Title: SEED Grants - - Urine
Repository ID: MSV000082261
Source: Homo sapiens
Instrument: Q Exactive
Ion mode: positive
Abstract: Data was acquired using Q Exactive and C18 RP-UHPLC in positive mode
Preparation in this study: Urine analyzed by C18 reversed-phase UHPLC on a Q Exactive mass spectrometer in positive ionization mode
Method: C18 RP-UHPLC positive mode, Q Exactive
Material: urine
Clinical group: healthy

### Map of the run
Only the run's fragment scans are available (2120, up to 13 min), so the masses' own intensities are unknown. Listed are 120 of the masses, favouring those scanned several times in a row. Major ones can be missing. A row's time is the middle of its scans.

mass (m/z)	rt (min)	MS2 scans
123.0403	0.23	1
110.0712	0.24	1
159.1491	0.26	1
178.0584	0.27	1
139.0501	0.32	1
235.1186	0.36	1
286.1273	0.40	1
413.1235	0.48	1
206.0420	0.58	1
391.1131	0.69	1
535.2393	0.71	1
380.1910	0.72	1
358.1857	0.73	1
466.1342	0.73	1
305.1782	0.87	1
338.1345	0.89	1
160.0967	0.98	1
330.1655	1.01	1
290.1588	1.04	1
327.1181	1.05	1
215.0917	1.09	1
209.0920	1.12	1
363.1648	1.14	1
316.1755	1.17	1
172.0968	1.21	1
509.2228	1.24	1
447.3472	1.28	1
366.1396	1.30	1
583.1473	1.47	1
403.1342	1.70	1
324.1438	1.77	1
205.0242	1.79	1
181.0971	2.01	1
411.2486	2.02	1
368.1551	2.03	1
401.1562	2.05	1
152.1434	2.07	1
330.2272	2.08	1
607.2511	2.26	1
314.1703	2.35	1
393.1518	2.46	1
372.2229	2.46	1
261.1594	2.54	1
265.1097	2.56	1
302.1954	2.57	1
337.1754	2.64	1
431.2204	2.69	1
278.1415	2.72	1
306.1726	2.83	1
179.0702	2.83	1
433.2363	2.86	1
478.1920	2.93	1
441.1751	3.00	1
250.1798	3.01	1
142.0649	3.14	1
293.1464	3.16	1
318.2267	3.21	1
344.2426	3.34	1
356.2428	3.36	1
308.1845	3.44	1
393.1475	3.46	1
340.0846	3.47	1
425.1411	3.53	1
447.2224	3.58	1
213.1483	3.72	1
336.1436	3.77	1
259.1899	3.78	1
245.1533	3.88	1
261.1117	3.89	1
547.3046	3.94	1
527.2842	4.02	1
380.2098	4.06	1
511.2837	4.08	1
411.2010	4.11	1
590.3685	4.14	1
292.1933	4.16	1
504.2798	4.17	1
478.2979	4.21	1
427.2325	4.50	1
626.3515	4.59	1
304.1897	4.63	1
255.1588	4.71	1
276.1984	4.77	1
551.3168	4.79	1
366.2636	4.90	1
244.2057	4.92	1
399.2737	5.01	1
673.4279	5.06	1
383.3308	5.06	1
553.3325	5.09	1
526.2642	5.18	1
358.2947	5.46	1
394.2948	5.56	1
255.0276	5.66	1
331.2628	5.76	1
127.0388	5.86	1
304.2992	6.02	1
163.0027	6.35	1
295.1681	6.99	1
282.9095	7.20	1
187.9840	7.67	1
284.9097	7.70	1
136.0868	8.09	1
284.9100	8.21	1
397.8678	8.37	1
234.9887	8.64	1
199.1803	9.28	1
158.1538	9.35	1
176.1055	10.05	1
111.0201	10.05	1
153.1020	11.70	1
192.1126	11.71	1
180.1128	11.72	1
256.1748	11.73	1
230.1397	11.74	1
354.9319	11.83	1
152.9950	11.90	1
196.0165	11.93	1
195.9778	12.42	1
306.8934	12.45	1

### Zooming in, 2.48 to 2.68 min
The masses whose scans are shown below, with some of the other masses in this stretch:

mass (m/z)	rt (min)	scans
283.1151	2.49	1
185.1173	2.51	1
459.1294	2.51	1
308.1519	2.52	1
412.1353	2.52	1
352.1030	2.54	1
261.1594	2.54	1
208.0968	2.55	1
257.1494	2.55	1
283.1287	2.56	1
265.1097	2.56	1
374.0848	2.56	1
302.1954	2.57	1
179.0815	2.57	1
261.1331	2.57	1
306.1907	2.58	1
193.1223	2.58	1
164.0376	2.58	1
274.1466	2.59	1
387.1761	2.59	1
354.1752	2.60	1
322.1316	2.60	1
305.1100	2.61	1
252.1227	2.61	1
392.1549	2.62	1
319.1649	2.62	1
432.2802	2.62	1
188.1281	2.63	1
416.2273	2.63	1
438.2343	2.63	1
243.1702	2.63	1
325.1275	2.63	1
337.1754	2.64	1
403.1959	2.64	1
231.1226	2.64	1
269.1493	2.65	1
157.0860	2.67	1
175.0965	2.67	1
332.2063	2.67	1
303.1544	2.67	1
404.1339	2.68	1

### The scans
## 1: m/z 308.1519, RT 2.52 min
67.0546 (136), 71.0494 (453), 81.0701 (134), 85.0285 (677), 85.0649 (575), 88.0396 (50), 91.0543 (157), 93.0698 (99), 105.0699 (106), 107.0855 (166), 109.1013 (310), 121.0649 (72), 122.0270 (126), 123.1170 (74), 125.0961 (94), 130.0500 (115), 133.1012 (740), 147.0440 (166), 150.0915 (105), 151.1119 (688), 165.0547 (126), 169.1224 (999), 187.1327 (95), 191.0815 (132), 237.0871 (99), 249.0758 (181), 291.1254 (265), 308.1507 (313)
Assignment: C13H26NO5S+; most likely C13H25NO5S as [M+H]+. No structure assigned. Likely class: Carboxylic acids and derivatives.
Peaks: 67.0546 C5H7+; 71.0494 C4H7O+; 81.0701 C6H9+; 85.0285 C4H5O2+; 85.0649 C5H9O+; 88.0396 C3H6NO2+; 91.0543 C7H7+; 93.0698 C7H9+; 105.0699 C8H9+; 107.0855 C8H11+; 109.1013 C8H13+; 121.0649 C8H9O+; 122.0270 C3H8NO2S+; 123.1170 C9H15+; 125.0961 C8H13O+; 130.0500 C5H8NO3+; 133.1012 C10H13+; 147.0440 C9H7O2+; 150.0915 C9H12NO+; 151.1119 C10H15O+; 165.0547 C9H9O3+; 169.1224 C10H17O2+; 187.1327 C10H19O3+; 291.1254 C13H23O5S+ loss of NH3; 308.1507 precursor

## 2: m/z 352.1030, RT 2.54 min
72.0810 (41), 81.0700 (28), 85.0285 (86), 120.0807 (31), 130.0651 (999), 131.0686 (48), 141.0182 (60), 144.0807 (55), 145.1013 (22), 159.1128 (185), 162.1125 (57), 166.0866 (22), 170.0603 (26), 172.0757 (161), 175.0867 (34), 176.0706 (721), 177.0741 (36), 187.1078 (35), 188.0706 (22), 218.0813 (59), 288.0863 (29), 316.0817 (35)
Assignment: C16H18NO8+; most likely C16H17NO8 as [M+H]+. No structure assigned.
Peaks: 72.0810 C4H10N+; 85.0285 C4H5O2+; 130.0651 C9H8N+; 141.0182 C6H5O4+; 144.0807 C10H10N+; 172.0757 C11H10NO+; 176.0706 C10H10NO2+; 218.0813 C12H12NO3+
Chance of each structure for C16H17NO8 [M+H]+: 0.19 O=C(O)Cc1cn(C2OC(C(=O)O)C(O)C(O)C2O)c2ccccc12 (in silico); 0.04 Indolylacetylglucuronide, O=C(Cc1c[nH]c2ccccc12)OC1OC(C(=O)O)C(O)C(O)C1O; 0.77 something else

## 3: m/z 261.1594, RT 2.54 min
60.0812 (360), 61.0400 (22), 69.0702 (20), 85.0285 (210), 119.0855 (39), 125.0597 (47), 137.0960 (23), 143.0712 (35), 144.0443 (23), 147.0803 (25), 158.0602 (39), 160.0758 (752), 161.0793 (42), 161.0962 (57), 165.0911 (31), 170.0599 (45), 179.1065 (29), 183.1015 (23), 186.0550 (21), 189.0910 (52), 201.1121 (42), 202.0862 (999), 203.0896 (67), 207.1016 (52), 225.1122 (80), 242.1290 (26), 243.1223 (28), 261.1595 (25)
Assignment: Ion formula C15H21N2O2+; adduct and structure open. May be an in-source fragment.
Peaks: 60.0812 C3H10N+; 85.0285 C4H5O2+; 125.0597 C7H9O2+; 160.0758 C10H10NO+; 161.0962 C11H13O+; 189.0910 C12H13O2+ loss of C3H8N2; 202.0862 C12H12NO2+ loss of C3H9N; 261.1595 precursor

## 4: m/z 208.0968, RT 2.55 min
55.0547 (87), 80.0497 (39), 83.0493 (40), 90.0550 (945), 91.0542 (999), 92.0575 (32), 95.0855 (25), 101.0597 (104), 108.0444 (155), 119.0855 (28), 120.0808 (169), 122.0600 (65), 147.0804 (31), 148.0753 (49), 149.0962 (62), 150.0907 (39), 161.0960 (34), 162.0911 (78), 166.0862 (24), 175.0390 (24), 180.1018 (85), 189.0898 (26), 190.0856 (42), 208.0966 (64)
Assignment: C11H14NO3+; most likely C11H13NO3 as [M+H]+. No structure assigned.
Peaks: 55.0547 C4H7+; 83.0493 C5H7O+; 90.0550 C3H8NO2+; 91.0542 C7H7+; 101.0597 C5H9O2+; 108.0444 C6H6NO+; 120.0808 C8H10N+ loss of C3H4O3; 122.0600 C7H8NO+ loss of C4H6O2; 148.0753 C9H10NO+ loss of C2H4O2; 149.0962 C10H13O+ loss of CHNO2; 162.0911 C10H12NO+ loss of CH2O2; 180.1018 C10H14NO2+ loss of CO; 190.0856 C11H12NO2+ loss of H2O; 208.0966 precursor
Chance of each structure for C11H13NO3 [M+H]+: 0.10 phenylacetylalanine, CC(NC(=O)Cc1ccccc1)C(=O)O; 0.03 Phenylacetylglycine methyl ester, COC(=O)CNC(=O)Cc1ccccc1; 0.87 something else

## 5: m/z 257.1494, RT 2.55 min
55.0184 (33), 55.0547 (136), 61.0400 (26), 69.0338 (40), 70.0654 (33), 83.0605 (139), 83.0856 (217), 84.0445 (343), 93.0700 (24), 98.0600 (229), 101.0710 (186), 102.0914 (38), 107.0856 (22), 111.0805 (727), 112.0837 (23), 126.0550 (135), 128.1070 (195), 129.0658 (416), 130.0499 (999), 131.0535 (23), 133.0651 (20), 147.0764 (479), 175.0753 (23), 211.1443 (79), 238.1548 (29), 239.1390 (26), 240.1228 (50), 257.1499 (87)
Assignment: C12H21N2O4+; most likely C12H20N2O4 as [M+H]+. No structure assigned. Likely class: Carboxylic acids and derivatives.
Peaks: 55.0547 C4H7+; 69.0338 C4H5O+; 83.0605 C4H7N2+; 83.0856 C6H11+; 84.0445 C4H6NO+; 98.0600 C5H8NO+; 101.0710 C4H9N2O+; 111.0805 C7H11O+; 126.0550 C6H8NO2+; 128.1070 C7H14NO+; 129.0658 C5H9N2O2+; 130.0499 C5H8NO3+; 147.0764 C5H11N2O3+; 211.1443 C11H19N2O2+ loss of CH2O2; 240.1228 C12H18NO4+ loss of NH3; 257.1499 precursor
Chance of each structure for C12H20N2O4 [M+H]+: 0.17 N(2)-[(2E)-3-methylhex-2-enoyl]-glutamine, CCCC(C)=CC(=O)NC(CCC(N)=O)C(=O)O; 0.06 5-amino-2-(hept-2-enoylamino)-5-oxopentanoic acid, CCCCC=CC(=O)NC(CCC(N)=O)C(=O)O (in silico); 0.77 something else

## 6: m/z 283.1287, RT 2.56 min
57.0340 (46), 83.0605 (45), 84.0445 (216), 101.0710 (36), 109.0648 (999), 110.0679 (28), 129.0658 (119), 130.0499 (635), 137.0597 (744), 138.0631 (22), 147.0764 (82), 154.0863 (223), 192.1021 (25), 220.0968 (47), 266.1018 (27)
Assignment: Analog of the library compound (CC=CC=CC(=O)NC(CCC(N)=O)C(=O)O); mass difference +42.0106, +C2H2O. So [M+H]+ of C13H18N2O5. The formula is firmer than the structure.
Peaks: 57.0340 C3H5O+; 83.0605 C4H7N2+; 84.0445 C4H6NO+; 101.0710 C4H9N2O+; 109.0648 C7H9O+; 129.0658 C5H9N2O2+; 130.0499 C5H8NO3+; 137.0597 C8H9O2+; 147.0764 C5H11N2O3+; 154.0863 C8H12NO2+; 266.1018 C13H16NO5+ loss of NH3

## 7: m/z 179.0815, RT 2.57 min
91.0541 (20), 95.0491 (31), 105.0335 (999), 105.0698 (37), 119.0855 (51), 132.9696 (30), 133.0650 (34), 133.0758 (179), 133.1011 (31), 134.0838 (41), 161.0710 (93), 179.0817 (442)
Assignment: Ion formula C9H11N2O2+; adduct and structure open.
Peaks: 105.0335 C7H5O+ loss of C2H6N2O; 133.0758 C8H9N2+ loss of CH2O2; 161.0710 C9H9N2O+ loss of H2O; 179.0817 precursor

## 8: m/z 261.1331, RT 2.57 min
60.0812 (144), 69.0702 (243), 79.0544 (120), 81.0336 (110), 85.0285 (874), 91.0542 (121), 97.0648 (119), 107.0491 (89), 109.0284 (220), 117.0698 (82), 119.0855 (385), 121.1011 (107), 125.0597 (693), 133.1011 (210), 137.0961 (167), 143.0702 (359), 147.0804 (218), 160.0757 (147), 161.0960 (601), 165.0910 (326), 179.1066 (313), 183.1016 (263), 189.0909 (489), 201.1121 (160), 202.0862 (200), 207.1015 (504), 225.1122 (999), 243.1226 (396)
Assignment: C12H21O6+; most likely C12H20O6 as [M+H]+. No structure assigned.
Peaks: 69.0702 C5H9+; 79.0544 C6H7+; 81.0336 C5H5O+; 85.0285 C4H5O2+; 91.0542 C7H7+; 97.0648 C6H9O+; 107.0491 C7H7O+; 109.0284 C6H5O2+; 117.0698 C9H9+; 119.0855 C9H11+; 121.1011 C9H13+; 125.0597 C7H9O2+; 133.1011 C10H13+; 137.0961 C9H13O+; 143.0702 C7H11O3+; 147.0804 C10H11O+; 161.0960 C11H13O+; 165.0910 C10H13O2+; 179.1066 C11H15O2+; 183.1016 C10H15O3+ loss of C2H6O3; 189.0909 C12H13O2+; 201.1121 C10H17O4+ loss of C2H4O2; 207.1015 C12H15O3+ loss of 3 H2O; 225.1122 C12H17O4+ loss of 2 H2O; 243.1226 C12H19O5+ loss of H2O

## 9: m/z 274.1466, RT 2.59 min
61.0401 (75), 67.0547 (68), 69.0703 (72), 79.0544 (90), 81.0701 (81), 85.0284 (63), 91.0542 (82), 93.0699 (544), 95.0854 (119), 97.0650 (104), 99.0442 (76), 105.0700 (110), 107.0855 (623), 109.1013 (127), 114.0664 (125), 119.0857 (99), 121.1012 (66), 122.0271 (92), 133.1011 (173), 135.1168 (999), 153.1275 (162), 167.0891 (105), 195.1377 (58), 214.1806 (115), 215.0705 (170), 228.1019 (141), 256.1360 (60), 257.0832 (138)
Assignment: C13H24NO3S+; most likely C13H23NO3S as [M+H]+. No structure assigned.
Peaks: 67.0547 C5H7+; 69.0703 C5H9+; 79.0544 C6H7+; 81.0701 C6H9+; 85.0284 C4H5O2+; 91.0542 C7H7+; 93.0699 C7H9+; 95.0854 C7H11+; 97.0650 C6H9O+; 99.0442 C5H7O2+; 105.0700 C8H9+; 107.0855 C8H11+; 109.1013 C8H13+; 119.0857 C9H11+; 121.1012 C9H13+; 122.0271 C3H8NO2S+; 133.1011 C10H13+; 135.1168 C10H15+; 153.1275 C10H17O+; 167.0891 C10H15S+; 195.1377 C12H19O2+ loss of CH5NOS; 214.1806 C12H24NO2+ loss of COS; 256.1360 C13H22NO2S+ loss of H2O

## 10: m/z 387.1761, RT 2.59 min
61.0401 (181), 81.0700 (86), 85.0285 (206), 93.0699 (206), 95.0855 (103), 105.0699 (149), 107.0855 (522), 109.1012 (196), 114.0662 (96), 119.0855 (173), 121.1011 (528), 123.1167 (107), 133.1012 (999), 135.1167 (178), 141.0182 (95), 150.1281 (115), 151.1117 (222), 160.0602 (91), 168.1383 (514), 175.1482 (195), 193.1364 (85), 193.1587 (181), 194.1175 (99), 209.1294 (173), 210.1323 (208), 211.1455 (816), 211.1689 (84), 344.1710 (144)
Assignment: Precursor loses HNCO to 344.1710, C6H8O6 to 211.1455. Small ions: 168.1383 C10H18NO+, 151.1117 C10H15O+, 150.1281 C10H16N+, 141.0182 C6H5O4+, 135.1167 C10H15+, 133.1012 C10H13+, 123.1167 C9H15+, 121.1011 C9H13+, 119.0855 C9H11+, 114.0662 C4H8N3O+, 109.1012 C8H13+, 107.0855 C8H11+, 105.0699 C8H9+, 95.0855 C7H11+, 93.0699 C7H9+, 85.0285 C4H5O2+, 81.0700 C6H9+.

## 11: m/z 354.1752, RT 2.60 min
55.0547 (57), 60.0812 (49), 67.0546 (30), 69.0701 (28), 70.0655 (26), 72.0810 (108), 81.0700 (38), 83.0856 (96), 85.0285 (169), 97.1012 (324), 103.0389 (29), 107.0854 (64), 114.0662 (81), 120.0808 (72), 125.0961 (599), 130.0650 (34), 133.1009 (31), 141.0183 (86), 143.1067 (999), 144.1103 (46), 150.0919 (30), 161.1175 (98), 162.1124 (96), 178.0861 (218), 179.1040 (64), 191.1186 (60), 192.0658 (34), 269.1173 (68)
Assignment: Ion formula C14H28NO9+; adduct and structure open.
Peaks: 55.0547 C4H7+; 83.0856 C6H11+; 85.0285 C4H5O2+; 97.1012 C7H13+; 107.0854 C8H11+; 125.0961 C8H13O+; 141.0183 C6H5O4+; 143.1067 C8H15O2+; 161.1175 C8H17O3+; 162.1124 C7H16NO3+; 178.0861 C10H12NO2+

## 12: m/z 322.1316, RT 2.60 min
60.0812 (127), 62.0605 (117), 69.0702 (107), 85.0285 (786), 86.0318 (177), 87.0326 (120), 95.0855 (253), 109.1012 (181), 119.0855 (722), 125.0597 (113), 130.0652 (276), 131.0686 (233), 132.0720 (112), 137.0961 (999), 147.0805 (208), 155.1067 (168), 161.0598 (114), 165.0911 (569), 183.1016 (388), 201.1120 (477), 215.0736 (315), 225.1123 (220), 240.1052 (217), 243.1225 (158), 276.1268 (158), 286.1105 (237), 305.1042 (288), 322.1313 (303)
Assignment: C13H24NO6S+; most likely C13H23NO6S as [M+H]+. No structure assigned.
Peaks: 60.0812 C3H10N+; 62.0605 C2H8NO+; 69.0702 C5H9+; 85.0285 C4H5O2+; 95.0855 C7H11+; 109.1012 C8H13+; 119.0855 C9H11+; 125.0597 C7H9O2+; 130.0652 C9H8N+; 137.0961 C9H13O+; 147.0805 C10H11O+; 155.1067 C9H15O2+; 161.0598 C10H9O2+; 165.0911 C10H13O2+; 183.1016 C10H15O3+; 201.1120 C10H17O4+; 215.0736 C10H15O3S+; 225.1123 C12H17O4+; 240.1052 C12H18NO2S+; 243.1225 C12H19O5+ loss of CH5NOS; 276.1268 C12H22NO4S+ loss of CH2O2; 286.1105 C13H20NO4S+ loss of 2 H2O; 305.1042 C13H21O6S+ loss of NH3; 322.1313 precursor
Chance of each structure for C13H23NO6S [M+H]+: 0.11 NC(CSC(CCCCCCC(=O)O)CC(=O)O)C(=O)O (in silico); 0.89 something else

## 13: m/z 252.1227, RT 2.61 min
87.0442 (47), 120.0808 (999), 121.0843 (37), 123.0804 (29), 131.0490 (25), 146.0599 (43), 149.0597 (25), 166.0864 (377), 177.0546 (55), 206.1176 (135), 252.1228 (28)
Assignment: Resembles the [M+H]+ spectrum of 3-hydroxypentanoyl phenylalanine (CCC(O)CC(=O)NC(Cc1ccccc1)C(=O)O, m/z 266.1387); the precursor differs by -CH2. So [M+H]+ of C13H17NO4. Likely change: one CH2 fewer (demethylated form or lower homolog).
Peaks: 87.0442 C4H7O2+; 120.0808 C8H10N+; 131.0490 C9H7O+; 146.0599 C9H8NO+; 149.0597 C9H9O2+; 166.0864 C9H12NO2+ loss of C4H6O2; 206.1176 C12H16NO2+ loss of CH2O2; 252.1228 precursor

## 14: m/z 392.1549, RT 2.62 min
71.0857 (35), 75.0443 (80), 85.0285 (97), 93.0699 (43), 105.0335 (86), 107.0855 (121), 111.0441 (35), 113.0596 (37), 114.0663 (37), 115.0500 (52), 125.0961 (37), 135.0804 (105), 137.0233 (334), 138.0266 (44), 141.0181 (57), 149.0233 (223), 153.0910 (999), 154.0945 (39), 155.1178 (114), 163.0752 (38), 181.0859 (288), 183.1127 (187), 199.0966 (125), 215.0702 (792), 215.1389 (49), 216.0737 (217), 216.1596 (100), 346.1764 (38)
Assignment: C16H26NO10+; most likely C16H22O10 as [M+NH4]+. No structure assigned.
Peaks: 75.0443 C3H7O2+; 85.0285 C4H5O2+; 93.0699 C7H9+; 105.0335 C7H5O+; 107.0855 C8H11+; 135.0804 C9H11O+; 137.0233 C7H5O3+; 141.0181 C6H5O4+; 149.0233 C8H5O3+; 153.0910 C9H13O2+; 181.0859 C10H13O3+; 199.0966 C10H15O4+; 215.0702 C13H11O3+; 216.1596 C11H22NO3+

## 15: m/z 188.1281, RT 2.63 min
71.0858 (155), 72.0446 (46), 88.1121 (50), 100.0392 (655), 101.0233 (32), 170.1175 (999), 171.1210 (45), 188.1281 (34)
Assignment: C9H18NO3+; most likely C9H17NO3 as [M+H]+. No structure assigned. Likely class: Fatty Acyls.
Peaks: 71.0858 C5H11+; 72.0446 C3H6NO+; 88.1121 C5H14N+; 100.0392 C4H6NO2+ loss of C5H12O; 170.1175 C9H16NO2+ loss of H2O; 188.1281 precursor
Chance of each structure for C9H17NO3 [M+H]+: 0.41 4-oxo-4-(pentylamino)butanoic acid, CCCCCNC(=O)CCC(=O)O; 0.59 something else

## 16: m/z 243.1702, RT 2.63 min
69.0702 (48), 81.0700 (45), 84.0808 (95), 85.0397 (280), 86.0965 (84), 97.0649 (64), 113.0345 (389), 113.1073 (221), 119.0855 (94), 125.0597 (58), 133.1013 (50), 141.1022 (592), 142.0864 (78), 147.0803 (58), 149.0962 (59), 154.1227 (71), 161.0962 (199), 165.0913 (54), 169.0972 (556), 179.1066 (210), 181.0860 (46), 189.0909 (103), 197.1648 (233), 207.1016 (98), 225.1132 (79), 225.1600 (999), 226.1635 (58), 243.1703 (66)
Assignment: C12H23N2O3+; most likely C12H22N2O3 as [M+H]+. No structure assigned.
Peaks: 69.0702 C5H9+; 81.0700 C6H9+; 84.0808 C5H10N+; 85.0397 C3H5N2O+; 86.0965 C5H12N+; 97.0649 C6H9O+; 113.0345 C4H5N2O2+; 113.1073 C6H13N2+; 119.0855 C9H11+; 125.0597 C7H9O2+; 133.1013 C10H13+; 141.1022 C7H13N2O+; 142.0864 C7H12NO2+; 147.0803 C10H11O+; 149.0962 C10H13O+; 154.1227 C9H16NO+ loss of C3H7NO2; 161.0962 C11H13O+; 165.0913 C10H13O2+; 169.0972 C8H13N2O2+ loss of C4H10O; 179.1066 C11H15O2+; 197.1648 C11H21N2O+ loss of CH2O2; 225.1600 C12H21N2O2+ loss of H2O; 243.1703 precursor

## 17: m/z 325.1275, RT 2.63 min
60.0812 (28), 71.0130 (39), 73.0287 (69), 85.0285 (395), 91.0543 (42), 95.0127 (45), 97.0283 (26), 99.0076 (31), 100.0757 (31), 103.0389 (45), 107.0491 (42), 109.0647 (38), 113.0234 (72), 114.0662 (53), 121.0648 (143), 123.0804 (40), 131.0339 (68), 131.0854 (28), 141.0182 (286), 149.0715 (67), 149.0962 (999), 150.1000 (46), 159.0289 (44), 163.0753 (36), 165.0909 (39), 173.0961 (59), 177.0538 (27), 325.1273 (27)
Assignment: Ion formula C16H21O7+; adduct and structure open. Likely class: Organooxygen compounds.
Peaks: 73.0287 C3H5O2+; 85.0285 C4H5O2+; 91.0543 C7H7+; 95.0127 C5H3O2+; 103.0389 C4H7O3+; 107.0491 C7H7O+; 113.0234 C5H5O3+; 121.0648 C8H9O+; 123.0804 C8H11O+; 131.0339 C5H7O4+; 141.0182 C6H5O4+; 149.0962 C10H13O+; 159.0289 C6H7O5+; 173.0961 C12H13O+; 325.1273 precursor

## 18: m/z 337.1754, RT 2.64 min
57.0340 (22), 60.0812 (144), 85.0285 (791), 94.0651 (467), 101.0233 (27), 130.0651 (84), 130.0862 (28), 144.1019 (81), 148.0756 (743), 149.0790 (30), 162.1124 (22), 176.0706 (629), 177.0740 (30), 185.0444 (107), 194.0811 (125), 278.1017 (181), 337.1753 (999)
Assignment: C17H25N2O5+; most likely C17H24N2O5 as [M+H]+. No structure assigned.
Peaks: 60.0812 C3H10N+; 85.0285 C4H5O2+; 94.0651 C6H8N+; 130.0651 C9H8N+; 144.1019 C7H14NO2+; 148.0756 C9H10NO+; 176.0706 C10H10NO2+; 185.0444 C8H9O5+; 194.0811 C10H12NO3+; 278.1017 C14H16NO5+ loss of C3H9N; 337.1753 precursor
Chance of each structure for C17H24N2O5 [M+H]+: 0.22 C[N+](C)(C)CC(CC(=O)[O-])OC(=O)CCC(=O)Nc1ccccc1 (in silico); 0.78 something else

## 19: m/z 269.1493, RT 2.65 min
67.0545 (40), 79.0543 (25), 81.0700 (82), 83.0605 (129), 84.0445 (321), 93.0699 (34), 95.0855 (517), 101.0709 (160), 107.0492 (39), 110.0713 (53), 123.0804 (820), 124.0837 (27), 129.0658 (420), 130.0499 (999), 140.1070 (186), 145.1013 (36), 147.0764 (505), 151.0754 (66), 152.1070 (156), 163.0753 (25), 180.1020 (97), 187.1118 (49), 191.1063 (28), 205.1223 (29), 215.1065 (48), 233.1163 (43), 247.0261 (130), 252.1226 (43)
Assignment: Appears at about the same time as scan 13, and together they fit one molecule, C13H17NO4, as [M+H]+ there and [M+NH4]+ here. The ion is then C13H21N2O4+.
Peaks: 81.0700 C6H9+; 83.0605 C4H7N2+; 84.0445 C4H6NO+; 95.0855 C7H11+; 101.0709 C4H9N2O+; 123.0804 C8H11O+; 129.0658 C5H9N2O2+; 130.0499 C5H8NO3+; 140.1070 C8H14NO+; 147.0764 C5H11N2O3+; 151.0754 C9H11O2+; 152.1070 C9H14NO+; 180.1020 C10H14NO2+ loss of C3H7NO2; 252.1226 C13H18NO4+ loss of NH3

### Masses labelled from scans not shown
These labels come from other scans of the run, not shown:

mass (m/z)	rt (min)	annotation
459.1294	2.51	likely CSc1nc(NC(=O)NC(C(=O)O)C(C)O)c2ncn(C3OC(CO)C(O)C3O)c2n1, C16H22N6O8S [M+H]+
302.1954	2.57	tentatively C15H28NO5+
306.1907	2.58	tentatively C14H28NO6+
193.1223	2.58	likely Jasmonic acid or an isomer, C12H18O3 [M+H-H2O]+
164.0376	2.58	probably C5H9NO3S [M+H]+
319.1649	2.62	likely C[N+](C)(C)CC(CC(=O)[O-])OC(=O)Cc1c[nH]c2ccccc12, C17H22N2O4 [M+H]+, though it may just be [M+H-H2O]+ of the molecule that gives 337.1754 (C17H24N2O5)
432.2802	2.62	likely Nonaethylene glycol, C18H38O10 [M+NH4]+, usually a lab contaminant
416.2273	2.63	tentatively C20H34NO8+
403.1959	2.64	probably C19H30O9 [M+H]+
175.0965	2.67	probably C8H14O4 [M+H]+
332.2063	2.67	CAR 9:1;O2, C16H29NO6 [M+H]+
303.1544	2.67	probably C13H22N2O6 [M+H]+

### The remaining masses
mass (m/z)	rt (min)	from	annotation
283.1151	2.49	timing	probably [M+Na]+ of the molecule that gives 261.1331 (C12H20O6)
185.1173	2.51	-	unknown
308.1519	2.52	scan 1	probably C13H25NO5S [M+H]+
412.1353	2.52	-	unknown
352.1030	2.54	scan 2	probably C16H17NO8 [M+H]+
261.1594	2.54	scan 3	C15H21N2O2+
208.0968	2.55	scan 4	probably C11H13NO3 [M+H]+
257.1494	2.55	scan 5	probably C12H20N2O4 [M+H]+
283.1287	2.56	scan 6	probably C13H18N2O5 [M+H]+
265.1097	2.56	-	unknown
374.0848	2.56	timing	probably [M+Na]+ of the molecule that gives 352.1030 (C16H17NO8)
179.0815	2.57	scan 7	C9H11N2O2+
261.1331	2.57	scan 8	probably C12H20O6 [M+H]+
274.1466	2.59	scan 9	probably C13H23NO3S [M+H]+
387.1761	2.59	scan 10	unknown
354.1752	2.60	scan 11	C14H28NO9+
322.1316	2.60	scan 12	probably C13H23NO6S [M+H]+
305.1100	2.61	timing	probably [M+Na]+ of the molecule that gives 283.1287 (C13H18N2O5)
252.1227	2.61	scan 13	probably C13H17NO4 [M+H]+
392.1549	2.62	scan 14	probably C16H22O10 [M+NH4]+
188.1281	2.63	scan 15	probably C9H17NO3 [M+H]+
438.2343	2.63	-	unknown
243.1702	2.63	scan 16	probably C12H22N2O3 [M+H]+
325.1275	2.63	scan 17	C16H21O7+
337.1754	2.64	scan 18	probably C17H24N2O5 [M+H]+
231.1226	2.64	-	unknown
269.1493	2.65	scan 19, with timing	probably [M+NH4]+ of the molecule that gives 252.1227 (C13H17NO4)
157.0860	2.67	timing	probably [M+H-H2O]+ of the molecule that gives 175.0965 (C8H14O4)
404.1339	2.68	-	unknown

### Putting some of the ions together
- At 2.54 min, 2 masses probably come from one molecule, C16H17NO8: 352.1030 [M+H]+ and 374.0848 [M+Na]+.
- At 2.56 min, 2 masses probably come from one molecule, C13H18N2O5: 283.1287 [M+H]+ and 305.1100 [M+Na]+.
- At 2.57 min, 2 masses probably come from one molecule, C12H20O6: 261.1331 [M+H]+ and 283.1151 [M+Na]+.
- At 2.61 min, 2 masses probably come from one molecule, C13H17NO4: 252.1227 [M+H]+ and 269.1493 [M+NH4]+.
- At 2.67 min, 2 masses probably come from one molecule, C8H14O4: 175.0965 [M+H]+ and 157.0860 [M+H-H2O]+.